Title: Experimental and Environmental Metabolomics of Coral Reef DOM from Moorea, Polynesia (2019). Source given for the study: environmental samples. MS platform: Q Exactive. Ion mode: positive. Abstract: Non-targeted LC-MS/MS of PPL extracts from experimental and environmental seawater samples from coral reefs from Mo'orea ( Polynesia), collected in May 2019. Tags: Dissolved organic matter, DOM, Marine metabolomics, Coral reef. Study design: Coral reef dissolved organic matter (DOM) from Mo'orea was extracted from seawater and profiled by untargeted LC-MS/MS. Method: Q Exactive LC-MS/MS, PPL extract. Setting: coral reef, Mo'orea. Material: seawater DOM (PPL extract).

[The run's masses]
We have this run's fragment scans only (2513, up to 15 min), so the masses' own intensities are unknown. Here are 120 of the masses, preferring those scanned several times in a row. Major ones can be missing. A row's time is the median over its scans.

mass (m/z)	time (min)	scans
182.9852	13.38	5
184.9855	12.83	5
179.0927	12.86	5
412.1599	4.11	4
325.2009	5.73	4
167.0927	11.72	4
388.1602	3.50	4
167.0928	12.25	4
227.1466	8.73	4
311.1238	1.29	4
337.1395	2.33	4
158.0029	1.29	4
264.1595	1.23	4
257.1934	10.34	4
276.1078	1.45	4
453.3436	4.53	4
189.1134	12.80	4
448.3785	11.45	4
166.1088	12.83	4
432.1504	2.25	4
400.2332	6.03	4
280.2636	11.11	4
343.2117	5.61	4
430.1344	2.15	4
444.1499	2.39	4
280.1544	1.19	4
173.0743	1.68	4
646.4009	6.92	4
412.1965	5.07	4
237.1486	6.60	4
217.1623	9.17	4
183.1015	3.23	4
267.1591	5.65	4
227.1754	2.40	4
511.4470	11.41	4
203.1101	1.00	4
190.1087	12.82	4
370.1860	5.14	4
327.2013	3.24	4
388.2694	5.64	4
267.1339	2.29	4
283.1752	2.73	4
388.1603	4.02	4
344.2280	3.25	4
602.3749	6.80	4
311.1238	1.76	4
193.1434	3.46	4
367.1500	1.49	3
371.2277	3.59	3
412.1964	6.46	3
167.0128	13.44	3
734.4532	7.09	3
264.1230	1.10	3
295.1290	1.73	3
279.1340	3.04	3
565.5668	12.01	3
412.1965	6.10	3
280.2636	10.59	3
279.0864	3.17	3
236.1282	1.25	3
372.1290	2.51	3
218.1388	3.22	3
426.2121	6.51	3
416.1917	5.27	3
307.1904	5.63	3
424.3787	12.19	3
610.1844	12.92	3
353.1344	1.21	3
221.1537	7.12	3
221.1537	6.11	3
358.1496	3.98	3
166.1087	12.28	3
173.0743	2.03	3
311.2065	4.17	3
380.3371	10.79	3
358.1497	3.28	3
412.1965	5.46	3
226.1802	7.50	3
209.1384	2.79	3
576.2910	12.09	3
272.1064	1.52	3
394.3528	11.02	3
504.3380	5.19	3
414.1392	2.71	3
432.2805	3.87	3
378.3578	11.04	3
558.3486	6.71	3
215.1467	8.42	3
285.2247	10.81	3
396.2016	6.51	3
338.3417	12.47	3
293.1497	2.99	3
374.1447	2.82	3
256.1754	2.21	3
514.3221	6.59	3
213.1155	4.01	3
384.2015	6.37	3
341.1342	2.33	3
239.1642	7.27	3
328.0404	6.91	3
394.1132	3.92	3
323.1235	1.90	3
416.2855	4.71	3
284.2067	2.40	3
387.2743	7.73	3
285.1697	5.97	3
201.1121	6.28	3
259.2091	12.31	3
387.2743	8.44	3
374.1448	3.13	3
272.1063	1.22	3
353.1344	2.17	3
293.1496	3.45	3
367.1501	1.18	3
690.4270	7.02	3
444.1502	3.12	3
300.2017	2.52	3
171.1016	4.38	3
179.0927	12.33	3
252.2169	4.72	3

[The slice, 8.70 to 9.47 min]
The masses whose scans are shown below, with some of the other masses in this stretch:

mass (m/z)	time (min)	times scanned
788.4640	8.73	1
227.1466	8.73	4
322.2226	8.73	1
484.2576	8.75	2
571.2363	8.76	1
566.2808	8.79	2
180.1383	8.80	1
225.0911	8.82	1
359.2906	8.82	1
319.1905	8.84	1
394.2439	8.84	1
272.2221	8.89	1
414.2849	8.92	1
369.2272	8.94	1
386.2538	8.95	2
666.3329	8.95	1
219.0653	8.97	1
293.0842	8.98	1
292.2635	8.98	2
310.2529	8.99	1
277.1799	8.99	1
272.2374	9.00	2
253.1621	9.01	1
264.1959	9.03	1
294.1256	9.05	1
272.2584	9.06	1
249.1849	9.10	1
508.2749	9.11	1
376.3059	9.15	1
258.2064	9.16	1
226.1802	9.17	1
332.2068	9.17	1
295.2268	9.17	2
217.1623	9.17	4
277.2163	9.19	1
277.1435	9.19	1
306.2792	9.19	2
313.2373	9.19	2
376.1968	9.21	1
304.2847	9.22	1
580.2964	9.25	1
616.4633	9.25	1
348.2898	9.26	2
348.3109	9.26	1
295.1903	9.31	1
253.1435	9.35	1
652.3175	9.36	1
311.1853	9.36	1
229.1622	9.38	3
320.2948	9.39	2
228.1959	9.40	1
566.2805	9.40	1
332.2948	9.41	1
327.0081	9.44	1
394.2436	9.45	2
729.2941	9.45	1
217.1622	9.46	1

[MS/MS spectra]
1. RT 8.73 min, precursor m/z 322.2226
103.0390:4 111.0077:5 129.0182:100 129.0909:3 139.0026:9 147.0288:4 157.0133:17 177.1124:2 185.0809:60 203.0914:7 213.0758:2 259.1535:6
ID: Not annotated.

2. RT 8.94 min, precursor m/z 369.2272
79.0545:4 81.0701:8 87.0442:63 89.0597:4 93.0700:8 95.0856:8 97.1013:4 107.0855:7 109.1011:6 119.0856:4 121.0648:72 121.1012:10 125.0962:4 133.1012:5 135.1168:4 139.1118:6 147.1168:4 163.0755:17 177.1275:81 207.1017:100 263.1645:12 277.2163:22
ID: Composition C20H33O6+; not identified further. Estimated probability 0.99.
Peak assignments:
m/z 79.0545 C6H7+
m/z 81.0701 C6H9+
m/z 87.0442 C4H7O2+
m/z 89.0597 C4H9O2+
m/z 93.0700 C7H9+
m/z 95.0856 C7H11+
m/z 97.1013 C7H13+
m/z 107.0855 C8H11+
m/z 109.1011 C8H13+
m/z 121.0648 C8H9O+
m/z 121.1012 C9H13+
m/z 133.1012 C10H13+
m/z 135.1168 C10H15+
m/z 139.1118 C9H15O+
m/z 163.0755 C10H11O2+
m/z 177.1275 C12H17O+ (C8H16O5 lost)
m/z 207.1017 C12H15O3+ (C8H18O3 lost)
m/z 263.1645 C16H23O3+ (C4H10O3 lost)
m/z 277.2163 C18H29O2+ (C2H4O4 lost)

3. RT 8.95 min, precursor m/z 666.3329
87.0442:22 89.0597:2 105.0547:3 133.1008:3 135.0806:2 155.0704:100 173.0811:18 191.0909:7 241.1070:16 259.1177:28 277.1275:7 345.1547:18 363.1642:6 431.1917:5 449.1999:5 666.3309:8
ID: C30H52NO15+; most likely C30H48O15 as [M+NH4]+. No structure assigned. Estimated probability 0.98. Likely class: Carboxylic acids and derivatives.
Ranked candidates for C30H48O15 [M+NH4]+:
CCOC(=O)CC(C)OC(=O)CC(C)OC(=O)CC(C)OC(=O)CC(C)OC(=O)CC(C)OC(=O)CC(C)OC(=O)CC(C)O (in silico), p=0.14
something else, p=0.86
Peak assignments:
m/z 87.0442 C4H7O2+
m/z 155.0704 C8H11O3+
m/z 173.0811 C8H13O4+
m/z 191.0909 C8H15O5+
m/z 241.1070 C12H17O5+
m/z 259.1177 C12H19O6+
m/z 277.1275 C12H21O7+
m/z 345.1547 C16H25O8+
m/z 363.1642 C16H27O9+
m/z 431.1917 C20H31O10+
m/z 666.3309 precursor

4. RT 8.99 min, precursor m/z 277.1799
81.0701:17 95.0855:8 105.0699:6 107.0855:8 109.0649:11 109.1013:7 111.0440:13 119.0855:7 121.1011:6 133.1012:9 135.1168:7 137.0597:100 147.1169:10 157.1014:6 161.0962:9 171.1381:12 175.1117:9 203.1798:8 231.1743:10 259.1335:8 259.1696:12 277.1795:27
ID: Composition C17H25O3+; not identified further. Estimated probability 1.00.
Peak assignments:
m/z 81.0701 C6H9+ (C11H16O3 lost)
m/z 95.0855 C7H11+ (C10H14O3 lost)
m/z 105.0699 C8H9+ (C9H16O3 lost)
m/z 107.0855 C8H11+ (C9H14O3 lost)
m/z 109.0649 C7H9O+ (C10H16O2 lost)
m/z 109.1013 C8H13+ (C9H12O3 lost)
m/z 111.0440 C6H7O2+ (C11H18O lost)
m/z 119.0855 C9H11+ (C8H14O3 lost)
m/z 121.1011 C9H13+ (C8H12O3 lost)
m/z 133.1012 C10H13+ (C7H12O3 lost)
m/z 135.1168 C10H15+ (C7H10O3 lost)
m/z 137.0597 C8H9O2+ (C9H16O lost)
m/z 147.1169 C11H15+ (C6H10O3 lost)
m/z 157.1014 C12H13+ (C5H12O3 lost)
m/z 161.0962 C11H13O+ (C6H12O2 lost)
m/z 171.1381 C10H19O2+ (C7H6O lost)
m/z 175.1117 C12H15O+ (C5H10O2 lost)
m/z 203.1798 C15H23+ (C2H2O3 lost)
m/z 231.1743 C16H23O+ (CH2O2 lost)
m/z 259.1696 C17H23O2+ (H2O lost)
m/z 277.1795 precursor

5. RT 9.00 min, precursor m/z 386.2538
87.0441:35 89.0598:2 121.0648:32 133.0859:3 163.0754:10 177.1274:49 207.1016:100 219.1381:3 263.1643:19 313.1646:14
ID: Likely Cc1cc(CCC(=O)OCCOCCOCCO)cc(C(C)(C)C)c1O (C20H32O6, [M+NH4]+). Estimated probability 0.80. Likely class: Benzene and substituted derivatives.
Ranked candidates for C20H32O6 [M+NH4]+:
Cc1cc(CCC(=O)OCCOCCOCCO)cc(C(C)(C)C)c1O, p=0.80
something else, p=0.20
Peak assignments:
m/z 87.0441 C4H7O2+
m/z 121.0648 C8H9O+
m/z 163.0754 C10H11O2+
m/z 177.1274 C12H17O+
m/z 207.1016 C12H15O3+
m/z 313.1646 C16H25O6+ (C4H11N lost)

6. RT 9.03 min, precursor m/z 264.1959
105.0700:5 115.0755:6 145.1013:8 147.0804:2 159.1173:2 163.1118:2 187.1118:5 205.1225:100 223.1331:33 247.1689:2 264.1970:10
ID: Composition C16H26NO2+; not identified further. Estimated probability 0.96.
Peak assignments:
m/z 105.0700 C8H9+ (C8H17NO2 lost)
m/z 115.0755 C6H11O2+ (C10H15N lost)
m/z 145.1013 C11H13+ (C5H13NO2 lost)
m/z 187.1118 C13H15O+
m/z 205.1225 C13H17O2+ (C3H9N lost)
m/z 264.1970 precursor

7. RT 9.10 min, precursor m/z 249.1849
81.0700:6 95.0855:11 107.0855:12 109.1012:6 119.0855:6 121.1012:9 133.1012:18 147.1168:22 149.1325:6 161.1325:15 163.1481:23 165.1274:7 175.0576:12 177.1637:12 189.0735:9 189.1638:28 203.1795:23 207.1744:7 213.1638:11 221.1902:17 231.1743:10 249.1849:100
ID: Composition C16H25O2+; not identified further. Estimated probability 1.00.
Peak assignments:
m/z 81.0700 C6H9+ (C10H16O2 lost)
m/z 95.0855 C7H11+ (C9H14O2 lost)
m/z 107.0855 C8H11+ (C8H14O2 lost)
m/z 109.1012 C8H13+ (C8H12O2 lost)
m/z 119.0855 C9H11+ (C7H14O2 lost)
m/z 121.1012 C9H13+ (C7H12O2 lost)
m/z 133.1012 C10H13+ (C6H12O2 lost)
m/z 147.1168 C11H15+ (C5H10O2 lost)
m/z 149.1325 C11H17+ (C5H8O2 lost)
m/z 161.1325 C12H17+ (C4H8O2 lost)
m/z 163.1481 C12H19+ (C4H6O2 lost)
m/z 165.1274 C11H17O+ (C5H8O lost)
m/z 177.1637 C13H21+ (C3H4O2 lost)
m/z 189.1638 C14H21+ (C2H4O2 lost)
m/z 203.1795 C15H23+ (CH2O2 lost)
m/z 207.1744 C14H23O+ (C2H2O lost)
m/z 213.1638 C16H21+ (2 H2O lost)
m/z 221.1902 C15H25O+ (CO lost)
m/z 231.1743 C16H23O+ (H2O lost)
m/z 249.1849 precursor

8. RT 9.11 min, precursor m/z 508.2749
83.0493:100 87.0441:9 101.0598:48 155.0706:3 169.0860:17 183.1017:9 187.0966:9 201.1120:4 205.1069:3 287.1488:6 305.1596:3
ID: C23H42NO11+; most likely C23H38O11 as [M+NH4]+. No structure assigned. Estimated probability 1.00. Likely class: Carboxylic acids and derivatives.
Peak assignments:
m/z 83.0493 C5H7O+
m/z 87.0441 C4H7O2+
m/z 101.0598 C5H9O2+
m/z 169.0860 C9H13O3+
m/z 183.1017 C10H15O3+
m/z 187.0966 C9H15O4+
m/z 287.1488 C14H23O6+

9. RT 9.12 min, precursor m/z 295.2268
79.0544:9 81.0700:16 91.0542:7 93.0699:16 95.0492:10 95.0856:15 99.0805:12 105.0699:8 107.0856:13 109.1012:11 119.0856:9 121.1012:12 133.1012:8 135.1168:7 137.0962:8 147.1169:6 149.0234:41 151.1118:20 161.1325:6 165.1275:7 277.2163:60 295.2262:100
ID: Composition C18H31O3+; not identified further. Estimated probability 1.00.
Peak assignments:
m/z 79.0544 C6H7+
m/z 81.0700 C6H9+
m/z 91.0542 C7H7+
m/z 93.0699 C7H9+
m/z 95.0492 C6H7O+
m/z 95.0856 C7H11+
m/z 99.0805 C6H11O+ (C12H20O2 lost)
m/z 105.0699 C8H9+ (C10H22O3 lost)
m/z 107.0856 C8H11+ (C10H20O3 lost)
m/z 109.1012 C8H13+ (C10H18O3 lost)
m/z 119.0856 C9H11+ (C9H20O3 lost)
m/z 121.1012 C9H13+ (C9H18O3 lost)
m/z 133.1012 C10H13+ (C8H18O3 lost)
m/z 135.1168 C10H15+ (C8H16O3 lost)
m/z 137.0962 C9H13O+ (C9H18O2 lost)
m/z 147.1169 C11H15+ (C7H16O3 lost)
m/z 151.1118 C10H15O+ (C8H16O2 lost)
m/z 161.1325 C12H17+ (C6H14O3 lost)
m/z 165.1275 C11H17O+ (C7H14O2 lost)
m/z 277.2163 C18H29O2+ (H2O lost)
m/z 295.2262 precursor

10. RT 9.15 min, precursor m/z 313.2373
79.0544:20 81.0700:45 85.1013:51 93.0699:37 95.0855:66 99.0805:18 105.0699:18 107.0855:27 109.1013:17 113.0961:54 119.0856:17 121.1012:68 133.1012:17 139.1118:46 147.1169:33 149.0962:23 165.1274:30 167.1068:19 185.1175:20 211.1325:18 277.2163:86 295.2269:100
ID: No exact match. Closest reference: FA 18:2;O3 ([M+H-H2O]+ 311.2217), shifted by +2.0157 (+H2). 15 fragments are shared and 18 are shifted. That gives C18H33O4+. The scaffold is a hypothesis.
Peak assignments:
m/z 79.0544 C6H7+
m/z 81.0700 C6H9+
m/z 85.1013 C6H13+
m/z 93.0699 C7H9+
m/z 95.0855 C7H11+
m/z 99.0805 C6H11O+
m/z 105.0699 C8H9+
m/z 107.0855 C8H11+
m/z 109.1013 C8H13+
m/z 113.0961 C7H13O+
m/z 119.0856 C9H11+
m/z 121.1012 C9H13+ (C9H20O4 lost)
m/z 133.1012 C10H13+
m/z 139.1118 C9H15O+ (C9H18O3 lost)
m/z 147.1169 C11H15+
m/z 149.0962 C10H13O+
m/z 165.1274 C11H17O+ (C7H16O3 lost)
m/z 277.2163 C18H29O2+ (2 H2O lost)
m/z 295.2269 C18H31O3+ (H2O lost)

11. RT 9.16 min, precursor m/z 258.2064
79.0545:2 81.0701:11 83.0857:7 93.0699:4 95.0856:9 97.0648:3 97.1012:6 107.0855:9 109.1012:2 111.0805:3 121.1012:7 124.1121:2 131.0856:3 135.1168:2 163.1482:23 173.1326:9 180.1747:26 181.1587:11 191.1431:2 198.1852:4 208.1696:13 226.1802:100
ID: Composition C14H28NO3+; not identified further. Estimated probability 1.00. Likely class: Fatty Acyls.
Peak assignments:
m/z 81.0701 C6H9+ (C8H19NO3 lost)
m/z 83.0857 C6H11+ (C8H17NO3 lost)
m/z 93.0699 C7H9+
m/z 95.0856 C7H11+ (C7H17NO3 lost)
m/z 97.1012 C7H13+ (C7H15NO3 lost)
m/z 107.0855 C8H11+
m/z 121.1012 C9H13+
m/z 163.1482 C12H19+
m/z 173.1326 C13H17+
m/z 180.1747 C12H22N+ (C2H6O3 lost)
m/z 181.1587 C12H21O+ (C2H7NO2 lost)
m/z 198.1852 C12H24NO+ (C2H4O2 lost)
m/z 208.1696 C13H22NO+
m/z 226.1802 C13H24NO2+ (CH4O lost)

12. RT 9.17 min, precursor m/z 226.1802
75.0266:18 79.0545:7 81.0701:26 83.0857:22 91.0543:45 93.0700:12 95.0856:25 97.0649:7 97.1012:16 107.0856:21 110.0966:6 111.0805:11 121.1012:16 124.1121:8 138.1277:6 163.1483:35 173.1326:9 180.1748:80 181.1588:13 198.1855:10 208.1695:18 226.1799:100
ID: Level 3: related to the [M+H-H2O]+ ion of Brassylic acid, O=C(O)CCCCCCCCCCCC(=O)O, with +HN -O (-0.9840 Da). (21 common, 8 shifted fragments) Ion formula C13H24NO2+. The formula is firmer than the structure.
Peak assignments:
m/z 79.0545 C6H7+ (C7H17NO2 lost)
m/z 81.0701 C6H9+ (C7H15NO2 lost)
m/z 83.0857 C6H11+ (C7H13NO2 lost)
m/z 91.0543 C7H7+
m/z 93.0700 C7H9+ (C6H15NO2 lost)
m/z 95.0856 C7H11+ (C6H13NO2 lost)
m/z 97.0649 C6H9O+ (C7H15NO lost)
m/z 97.1012 C7H13+ (C6H11NO2 lost)
m/z 107.0856 C8H11+ (C5H13NO2 lost)
m/z 110.0966 C7H12N+ (C6H12O2 lost)
m/z 111.0805 C7H11O+ (C6H13NO lost)
m/z 121.1012 C9H13+ (C4H11NO2 lost)
m/z 124.1121 C8H14N+ (C5H10O2 lost)
m/z 138.1277 C9H16N+ (C4H8O2 lost)
m/z 163.1483 C12H19+ (CH5NO2 lost)
m/z 173.1326 C13H17+ (2 H2O + NH3 lost)
m/z 180.1748 C12H22N+ (CH2O2 lost)
m/z 181.1588 C12H21O+ (CH3NO lost)
m/z 208.1695 C13H22NO+ (H2O lost)
m/z 226.1799 precursor

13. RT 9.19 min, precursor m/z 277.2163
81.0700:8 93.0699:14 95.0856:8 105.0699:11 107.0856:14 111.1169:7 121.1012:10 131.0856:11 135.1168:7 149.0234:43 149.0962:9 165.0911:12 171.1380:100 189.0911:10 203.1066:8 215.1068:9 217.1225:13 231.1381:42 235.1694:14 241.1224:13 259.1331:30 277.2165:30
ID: Composition C18H29O2+; not identified further. Estimated probability 1.00.
Peak assignments:
m/z 81.0700 C6H9+ (C12H20O2 lost)
m/z 93.0699 C7H9+ (C11H20O2 lost)
m/z 95.0856 C7H11+ (C11H18O2 lost)
m/z 105.0699 C8H9+ (C10H20O2 lost)
m/z 107.0856 C8H11+ (C10H18O2 lost)
m/z 111.1169 C8H15+ (C10H14O2 lost)
m/z 121.1012 C9H13+ (C9H16O2 lost)
m/z 131.0856 C10H11+ (C8H18O2 lost)
m/z 135.1168 C10H15+ (C8H14O2 lost)
m/z 149.0962 C10H13O+ (C8H16O lost)
m/z 165.0911 C10H13O2+ (C8H16 lost)
m/z 171.1380 C10H19O2+ (C8H10 lost)
m/z 235.1694 C15H23O2+ (C3H6 lost)
m/z 277.2165 precursor

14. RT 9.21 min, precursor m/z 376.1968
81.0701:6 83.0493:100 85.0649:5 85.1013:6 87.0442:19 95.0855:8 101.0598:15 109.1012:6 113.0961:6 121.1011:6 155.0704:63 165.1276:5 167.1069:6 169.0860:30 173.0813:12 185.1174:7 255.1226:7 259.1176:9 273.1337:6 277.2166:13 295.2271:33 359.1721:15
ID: C17H30NO8+; most likely C17H26O8 as [M+NH4]+. No structure assigned. Estimated probability 0.98. Likely class: Carboxylic acids and derivatives.
Peak assignments:
m/z 81.0701 C6H9+
m/z 83.0493 C5H7O+
m/z 85.0649 C5H9O+
m/z 85.1013 C6H13+
m/z 87.0442 C4H7O2+
m/z 95.0855 C7H11+
m/z 101.0598 C5H9O2+
m/z 109.1012 C8H13+
m/z 113.0961 C7H13O+
m/z 121.1011 C9H13+
m/z 155.0704 C8H11O3+
m/z 165.1276 C11H17O+
m/z 167.1069 C10H15O2+
m/z 169.0860 C9H13O3+
m/z 173.0813 C8H13O4+
m/z 185.1174 C10H17O3+ (C7H13NO5 lost)
m/z 255.1226 C13H19O5+ (C4H11NO3 lost)
m/z 259.1176 C12H19O6+ (C5H11NO2 lost)
m/z 273.1337 C13H21O6+ (C4H9NO2 lost)

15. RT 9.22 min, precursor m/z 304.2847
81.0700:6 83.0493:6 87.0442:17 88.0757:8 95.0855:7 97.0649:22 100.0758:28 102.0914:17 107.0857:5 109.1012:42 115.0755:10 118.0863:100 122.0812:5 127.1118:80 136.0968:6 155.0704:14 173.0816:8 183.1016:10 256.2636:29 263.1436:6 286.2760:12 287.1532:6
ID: Composition C17H38NO3+; not identified further. Estimated probability 0.97.
Peak assignments:
m/z 81.0700 C6H9+
m/z 83.0493 C5H7O+
m/z 87.0442 C4H7O2+
m/z 95.0855 C7H11+
m/z 97.0649 C6H9O+
m/z 107.0857 C8H11+
m/z 109.1012 C8H13+
m/z 115.0755 C6H11O2+
m/z 127.1118 C8H15O+
m/z 256.2636 C16H34NO+ (CH4O2 lost)

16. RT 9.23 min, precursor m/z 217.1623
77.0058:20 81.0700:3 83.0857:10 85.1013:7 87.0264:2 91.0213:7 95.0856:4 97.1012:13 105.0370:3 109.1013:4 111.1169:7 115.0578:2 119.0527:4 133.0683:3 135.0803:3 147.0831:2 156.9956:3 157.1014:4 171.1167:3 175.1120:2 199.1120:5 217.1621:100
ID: C12H25OS+; most likely C12H24OS as [M+H]+. No structure assigned. Estimated probability 0.90.
Peak assignments:
m/z 77.0058 C2H5OS+ (C10H20 lost)
m/z 81.0700 C6H9+
m/z 83.0857 C6H11+ (C6H14OS lost)
m/z 85.1013 C6H13+ (C6H12OS lost)
m/z 87.0264 C4H7S+ (C8H18O lost)
m/z 91.0213 C3H7OS+ (C9H18 lost)
m/z 95.0856 C7H11+
m/z 97.1012 C7H13+ (C5H12OS lost)
m/z 105.0370 C4H9OS+ (C8H16 lost)
m/z 109.1013 C8H13+
m/z 111.1169 C8H15+ (C4H10OS lost)
m/z 115.0578 C6H11S+ (C6H14O lost)
m/z 119.0527 C5H11OS+ (C7H14 lost)
m/z 133.0683 C6H13OS+ (C6H12 lost)
m/z 147.0831 C7H15OS+ (C5H10 lost)
m/z 217.1621 precursor

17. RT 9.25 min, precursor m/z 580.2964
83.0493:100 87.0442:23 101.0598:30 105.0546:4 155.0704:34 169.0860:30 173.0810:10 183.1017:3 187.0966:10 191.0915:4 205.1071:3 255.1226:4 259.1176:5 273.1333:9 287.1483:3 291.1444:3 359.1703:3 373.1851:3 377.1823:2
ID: C26H46NO13+; most likely C26H42O13 as [M+NH4]+. No structure assigned. Estimated probability 1.00. Likely class: Carboxylic acids and derivatives.
Peak assignments:
m/z 83.0493 C5H7O+
m/z 87.0442 C4H7O2+
m/z 101.0598 C5H9O2+
m/z 155.0704 C8H11O3+
m/z 169.0860 C9H13O3+
m/z 173.0810 C8H13O4+
m/z 187.0966 C9H15O4+
m/z 191.0915 C8H15O5+
m/z 255.1226 C13H19O5+
m/z 259.1176 C12H19O6+
m/z 273.1333 C13H21O6+

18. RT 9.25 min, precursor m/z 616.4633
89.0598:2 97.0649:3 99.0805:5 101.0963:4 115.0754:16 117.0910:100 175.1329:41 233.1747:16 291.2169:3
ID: PPG (10), CC(O)COC(C)COC(C)COC(C)COC(C)COC(C)COC(C)COC(C)COC(C)COC(C)CO or a close isomer (C30H62O11, [M+NH4]+). Estimated probability 0.95. Likely class: Organooxygen compounds.
Ranked candidates for C30H62O11 [M+NH4]+:
PPG (10), CC(O)COC(C)COC(C)COC(C)COC(C)COC(C)COC(C)COC(C)COC(C)COC(C)CO, p=0.48
CC(O)COC(C)COC(C)COC(C)COC(C)COCC(C)OCC(C)OCC(C)OCC(C)OCC(C)O, p=0.10
something else, p=0.42
Peak assignments:
m/z 99.0805 C6H11O+
m/z 101.0963 C6H13O+
m/z 115.0754 C6H11O2+
m/z 117.0910 C6H13O2+
m/z 175.1329 C9H19O3+
m/z 233.1747 C12H25O4+

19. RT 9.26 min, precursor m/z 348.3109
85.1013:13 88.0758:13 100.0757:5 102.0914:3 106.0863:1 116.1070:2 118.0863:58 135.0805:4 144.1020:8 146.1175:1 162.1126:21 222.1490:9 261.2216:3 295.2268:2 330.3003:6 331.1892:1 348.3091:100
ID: Composition C19H42NO4+; not identified further. Estimated probability 1.00. Likely class: Organooxygen compounds.
Peak assignments:
m/z 85.1013 C6H13+
m/z 88.0758 C4H10NO+
m/z 100.0757 C5H10NO+
m/z 102.0914 C5H12NO+
m/z 118.0863 C5H12NO2+
m/z 135.0805 C9H11O+
m/z 144.1020 C7H14NO2+
m/z 162.1126 C7H16NO3+ (C12H26O lost)
m/z 330.3003 C19H40NO3+ (H2O lost)
m/z 348.3091 precursor

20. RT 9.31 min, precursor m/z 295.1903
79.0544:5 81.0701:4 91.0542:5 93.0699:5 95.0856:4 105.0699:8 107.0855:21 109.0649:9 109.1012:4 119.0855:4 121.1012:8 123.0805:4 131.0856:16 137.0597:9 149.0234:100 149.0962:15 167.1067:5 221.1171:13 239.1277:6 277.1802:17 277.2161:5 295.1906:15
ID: Composition C17H27O4+; not identified further. Estimated probability 1.00.
Peak assignments:
m/z 79.0544 C6H7+
m/z 81.0701 C6H9+
m/z 91.0542 C7H7+
m/z 93.0699 C7H9+
m/z 95.0856 C7H11+
m/z 105.0699 C8H9+ (C9H18O4 lost)
m/z 107.0855 C8H11+ (C9H16O4 lost)
m/z 109.0649 C7H9O+ (C10H18O3 lost)
m/z 109.1012 C8H13+ (C9H14O4 lost)
m/z 121.1012 C9H13+ (C8H14O4 lost)
m/z 131.0856 C10H11+ (C7H16O4 lost)
m/z 137.0597 C8H9O2+ (C9H18O2 lost)
m/z 149.0234 C8H5O3+
m/z 149.0962 C10H13O+ (C7H14O3 lost)
m/z 167.1067 C10H15O2+ (C7H12O2 lost)
m/z 221.1171 C13H17O3+ (C4H10O lost)
m/z 239.1277 C13H19O4+ (C4H8 lost)
m/z 277.1802 C17H25O3+ (H2O lost)
m/z 295.1906 precursor

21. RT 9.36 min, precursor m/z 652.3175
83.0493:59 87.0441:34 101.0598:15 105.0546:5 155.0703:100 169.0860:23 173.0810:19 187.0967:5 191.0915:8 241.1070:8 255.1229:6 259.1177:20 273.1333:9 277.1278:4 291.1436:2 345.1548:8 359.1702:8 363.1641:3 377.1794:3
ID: C29H50NO15+; most likely C29H46O15 as [M+NH4]+. No structure assigned. Estimated probability 0.99. Likely class: Carboxylic acids and derivatives.
Peak assignments:
m/z 83.0493 C5H7O+
m/z 87.0441 C4H7O2+
m/z 101.0598 C5H9O2+
m/z 105.0546 C4H9O3+
m/z 155.0703 C8H11O3+
m/z 169.0860 C9H13O3+
m/z 173.0810 C8H13O4+
m/z 187.0967 C9H15O4+
m/z 191.0915 C8H15O5+
m/z 241.1070 C12H17O5+
m/z 255.1229 C13H19O5+
m/z 259.1177 C12H19O6+
m/z 273.1333 C13H21O6+
m/z 345.1548 C16H25O8+
m/z 359.1702 C17H27O8+

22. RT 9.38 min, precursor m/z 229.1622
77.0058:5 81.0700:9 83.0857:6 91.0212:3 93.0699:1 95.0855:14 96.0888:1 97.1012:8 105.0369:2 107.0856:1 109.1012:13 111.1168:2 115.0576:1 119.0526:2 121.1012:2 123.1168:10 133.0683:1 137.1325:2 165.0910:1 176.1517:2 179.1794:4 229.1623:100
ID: C13H25OS+; most likely C13H24OS as [M+H]+. No structure assigned. Estimated probability 0.92.
Peak assignments:
m/z 77.0058 C2H5OS+ (C11H20 lost)
m/z 81.0700 C6H9+ (C7H16OS lost)
m/z 83.0857 C6H11+ (C7H14OS lost)
m/z 91.0212 C3H7OS+ (C10H18 lost)
m/z 93.0699 C7H9+
m/z 95.0855 C7H11+ (C6H14OS lost)
m/z 97.1012 C7H13+ (C6H12OS lost)
m/z 105.0369 C4H9OS+ (C9H16 lost)
m/z 107.0856 C8H11+
m/z 109.1012 C8H13+ (C5H12OS lost)
m/z 111.1168 C8H15+ (C5H10OS lost)
m/z 115.0576 C6H11S+ (C7H14O lost)
m/z 119.0526 C5H11OS+ (C8H14 lost)
m/z 121.1012 C9H13+
m/z 123.1168 C9H15+ (C4H10OS lost)
m/z 133.0683 C6H13OS+ (C7H12 lost)
m/z 137.1325 C10H17+ (C3H8OS lost)
m/z 179.1794 C13H23+ (H2OS lost)
m/z 229.1623 precursor

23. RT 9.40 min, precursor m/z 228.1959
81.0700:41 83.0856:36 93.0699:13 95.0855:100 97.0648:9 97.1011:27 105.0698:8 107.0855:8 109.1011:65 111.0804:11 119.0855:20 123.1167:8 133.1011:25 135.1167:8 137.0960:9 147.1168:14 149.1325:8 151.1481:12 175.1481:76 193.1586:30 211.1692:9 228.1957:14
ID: Composition C13H26NO2+; not identified further. Estimated probability 1.00. Likely class: Fatty Acyls.
Peak assignments:
m/z 81.0700 C6H9+ (C7H17NO2 lost)
m/z 83.0856 C6H11+ (C7H15NO2 lost)
m/z 93.0699 C7H9+
m/z 95.0855 C7H11+ (C6H15NO2 lost)
m/z 97.0648 C6H9O+ (C7H17NO lost)
m/z 97.1011 C7H13+ (C6H13NO2 lost)
m/z 105.0698 C8H9+
m/z 107.0855 C8H11+
m/z 109.1011 C8H13+ (C5H13NO2 lost)
m/z 111.0804 C7H11O+ (C6H15NO lost)
m/z 119.0855 C9H11+
m/z 123.1167 C9H15+ (C4H11NO2 lost)
m/z 133.1011 C10H13+
m/z 135.1167 C10H15+
m/z 147.1168 C11H15+
m/z 149.1325 C11H17+
m/z 151.1481 C11H19+ (C2H7NO2 lost)
m/z 175.1481 C13H19+ (2 H2O + NH3 lost)
m/z 193.1586 C13H21O+ (H2O + NH3 lost)
m/z 211.1692 C13H23O2+ (NH3 lost)
m/z 228.1957 precursor

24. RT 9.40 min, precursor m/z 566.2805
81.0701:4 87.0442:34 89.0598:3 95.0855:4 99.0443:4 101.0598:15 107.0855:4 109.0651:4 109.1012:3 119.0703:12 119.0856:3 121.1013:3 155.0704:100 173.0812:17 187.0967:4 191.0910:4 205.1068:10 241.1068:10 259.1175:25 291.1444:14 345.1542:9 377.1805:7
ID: C25H44NO13+; most likely C25H40O13 as [M+NH4]+. No structure assigned. Estimated probability 0.97. Likely class: Carboxylic acids and derivatives.
Ranked candidates for C25H40O13 [M+NH4]+:
COC(=O)CC(C)OC(=O)CC(C)OC(=O)CC(C)OC(=O)CC(C)OC(=O)CC(C)OC(=O)CC(C)O (in silico), p=0.16
something else, p=0.84
Peak assignments:
m/z 87.0442 C4H7O2+
m/z 95.0855 C7H11+
m/z 101.0598 C5H9O2+
m/z 119.0703 C5H11O3+
m/z 155.0704 C8H11O3+
m/z 173.0812 C8H13O4+
m/z 205.1068 C9H17O5+
m/z 241.1068 C12H17O5+
m/z 259.1175 C12H19O6+
m/z 291.1444 C13H23O7+
m/z 345.1542 C16H25O8+
m/z 377.1805 C17H29O9+ (C8H15NO4 lost)

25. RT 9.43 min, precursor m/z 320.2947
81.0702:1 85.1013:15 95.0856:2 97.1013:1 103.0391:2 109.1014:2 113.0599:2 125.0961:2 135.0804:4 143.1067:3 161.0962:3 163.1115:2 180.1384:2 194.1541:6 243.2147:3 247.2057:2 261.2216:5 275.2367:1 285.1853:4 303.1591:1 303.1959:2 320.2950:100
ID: Tentative composition C21H38NO+. Estimated probability 0.84.
Peak assignments:
m/z 81.0702 C6H9+
m/z 85.1013 C6H13+
m/z 95.0856 C7H11+
m/z 97.1013 C7H13+
m/z 109.1014 C8H13+
m/z 125.0961 C8H13O+ (C13H25N lost)
m/z 135.0804 C9H11O+ (C12H27N lost)
m/z 161.0962 C11H13O+
m/z 163.1115 C11H15O+ (C10H23N lost)
m/z 180.1384 C11H18NO+ (C10H20 lost)
m/z 194.1541 C12H20NO+ (C9H18 lost)
m/z 247.2057 C17H27O+ (C4H11N lost)
m/z 261.2216 C18H29O+ (C3H9N lost)
m/z 275.2367 C19H31O+ (C2H7N lost)
m/z 320.2950 precursor

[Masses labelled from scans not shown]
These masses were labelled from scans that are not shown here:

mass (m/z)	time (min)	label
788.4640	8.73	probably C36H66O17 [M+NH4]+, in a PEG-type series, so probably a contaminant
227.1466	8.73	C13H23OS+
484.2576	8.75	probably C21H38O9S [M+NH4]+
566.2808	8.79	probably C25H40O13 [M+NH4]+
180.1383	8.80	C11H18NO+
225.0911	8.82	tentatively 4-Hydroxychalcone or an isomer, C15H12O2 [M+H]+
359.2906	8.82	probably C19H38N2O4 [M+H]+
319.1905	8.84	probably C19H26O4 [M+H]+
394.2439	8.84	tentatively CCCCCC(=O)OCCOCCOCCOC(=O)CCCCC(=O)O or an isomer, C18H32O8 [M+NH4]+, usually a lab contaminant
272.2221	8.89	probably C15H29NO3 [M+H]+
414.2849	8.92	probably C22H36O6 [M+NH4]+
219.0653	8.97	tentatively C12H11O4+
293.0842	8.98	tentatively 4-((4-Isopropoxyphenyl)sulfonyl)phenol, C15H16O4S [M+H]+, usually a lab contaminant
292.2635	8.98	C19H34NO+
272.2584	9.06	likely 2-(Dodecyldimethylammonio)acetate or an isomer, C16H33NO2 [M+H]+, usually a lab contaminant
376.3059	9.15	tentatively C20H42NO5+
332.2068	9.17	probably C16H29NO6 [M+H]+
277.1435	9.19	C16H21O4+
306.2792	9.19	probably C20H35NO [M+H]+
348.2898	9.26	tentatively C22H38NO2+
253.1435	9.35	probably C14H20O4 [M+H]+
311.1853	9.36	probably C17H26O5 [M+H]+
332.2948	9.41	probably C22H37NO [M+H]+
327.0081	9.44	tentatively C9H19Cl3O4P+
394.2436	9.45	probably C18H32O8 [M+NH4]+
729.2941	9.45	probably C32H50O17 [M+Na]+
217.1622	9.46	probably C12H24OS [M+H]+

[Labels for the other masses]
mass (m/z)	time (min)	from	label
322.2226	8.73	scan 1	not assigned
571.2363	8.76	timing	probably [M+Na]+ of the molecule that gives 566.2808 (C25H40O13)
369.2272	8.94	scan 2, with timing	probably [M+H]+ of the molecule that gives 386.2538 (likely Cc1cc(CCC(=O)OCCOCCOCCO)cc(C(C)(C)C)c1O), usually a lab contaminant
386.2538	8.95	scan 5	likely Cc1cc(CCC(=O)OCCOCCOCCO)cc(C(C)(C)C)c1O, C20H32O6 [M+NH4]+, usually a lab contaminant
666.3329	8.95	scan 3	probably C30H48O15 [M+NH4]+
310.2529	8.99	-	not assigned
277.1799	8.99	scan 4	C17H25O3+
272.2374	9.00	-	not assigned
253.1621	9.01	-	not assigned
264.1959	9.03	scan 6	C16H26NO2+
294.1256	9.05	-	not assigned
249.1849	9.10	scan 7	C16H25O2+
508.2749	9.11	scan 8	probably C23H38O11 [M+NH4]+
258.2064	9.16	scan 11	C14H28NO3+
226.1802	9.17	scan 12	C13H24NO2+
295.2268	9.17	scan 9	C18H31O3+
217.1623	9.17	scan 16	probably C12H24OS [M+H]+
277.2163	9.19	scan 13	C18H29O2+
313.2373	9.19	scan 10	C18H33O4+
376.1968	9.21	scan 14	probably C17H26O8 [M+NH4]+
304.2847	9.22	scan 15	C17H38NO3+
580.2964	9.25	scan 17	probably C26H42O13 [M+NH4]+
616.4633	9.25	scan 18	PPG (10) or an isomer, C30H62O11 [M+NH4]+, usually a lab contaminant
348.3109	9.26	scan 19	C19H42NO4+
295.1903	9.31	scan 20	C17H27O4+
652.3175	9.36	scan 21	probably C29H46O15 [M+NH4]+
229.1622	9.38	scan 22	probably C13H24OS [M+H]+
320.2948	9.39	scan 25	tentatively C21H38NO+
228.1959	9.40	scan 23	C13H26NO2+
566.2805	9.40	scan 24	probably C25H40O13 [M+NH4]+

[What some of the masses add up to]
- At 8.79 min, 2 masses probably come from one molecule, C25H40O13: 566.2808 [M+NH4]+ and 571.2363 [M+Na]+.
- At 8.95 min, 2 masses probably come from one molecule, likely Cc1cc(CCC(=O)OCCOCCOCCO)cc(C(C)(C)C)c1O (C20H32O6), usually a lab contaminant: 386.2538 [M+NH4]+ and 369.2272 [M+H]+.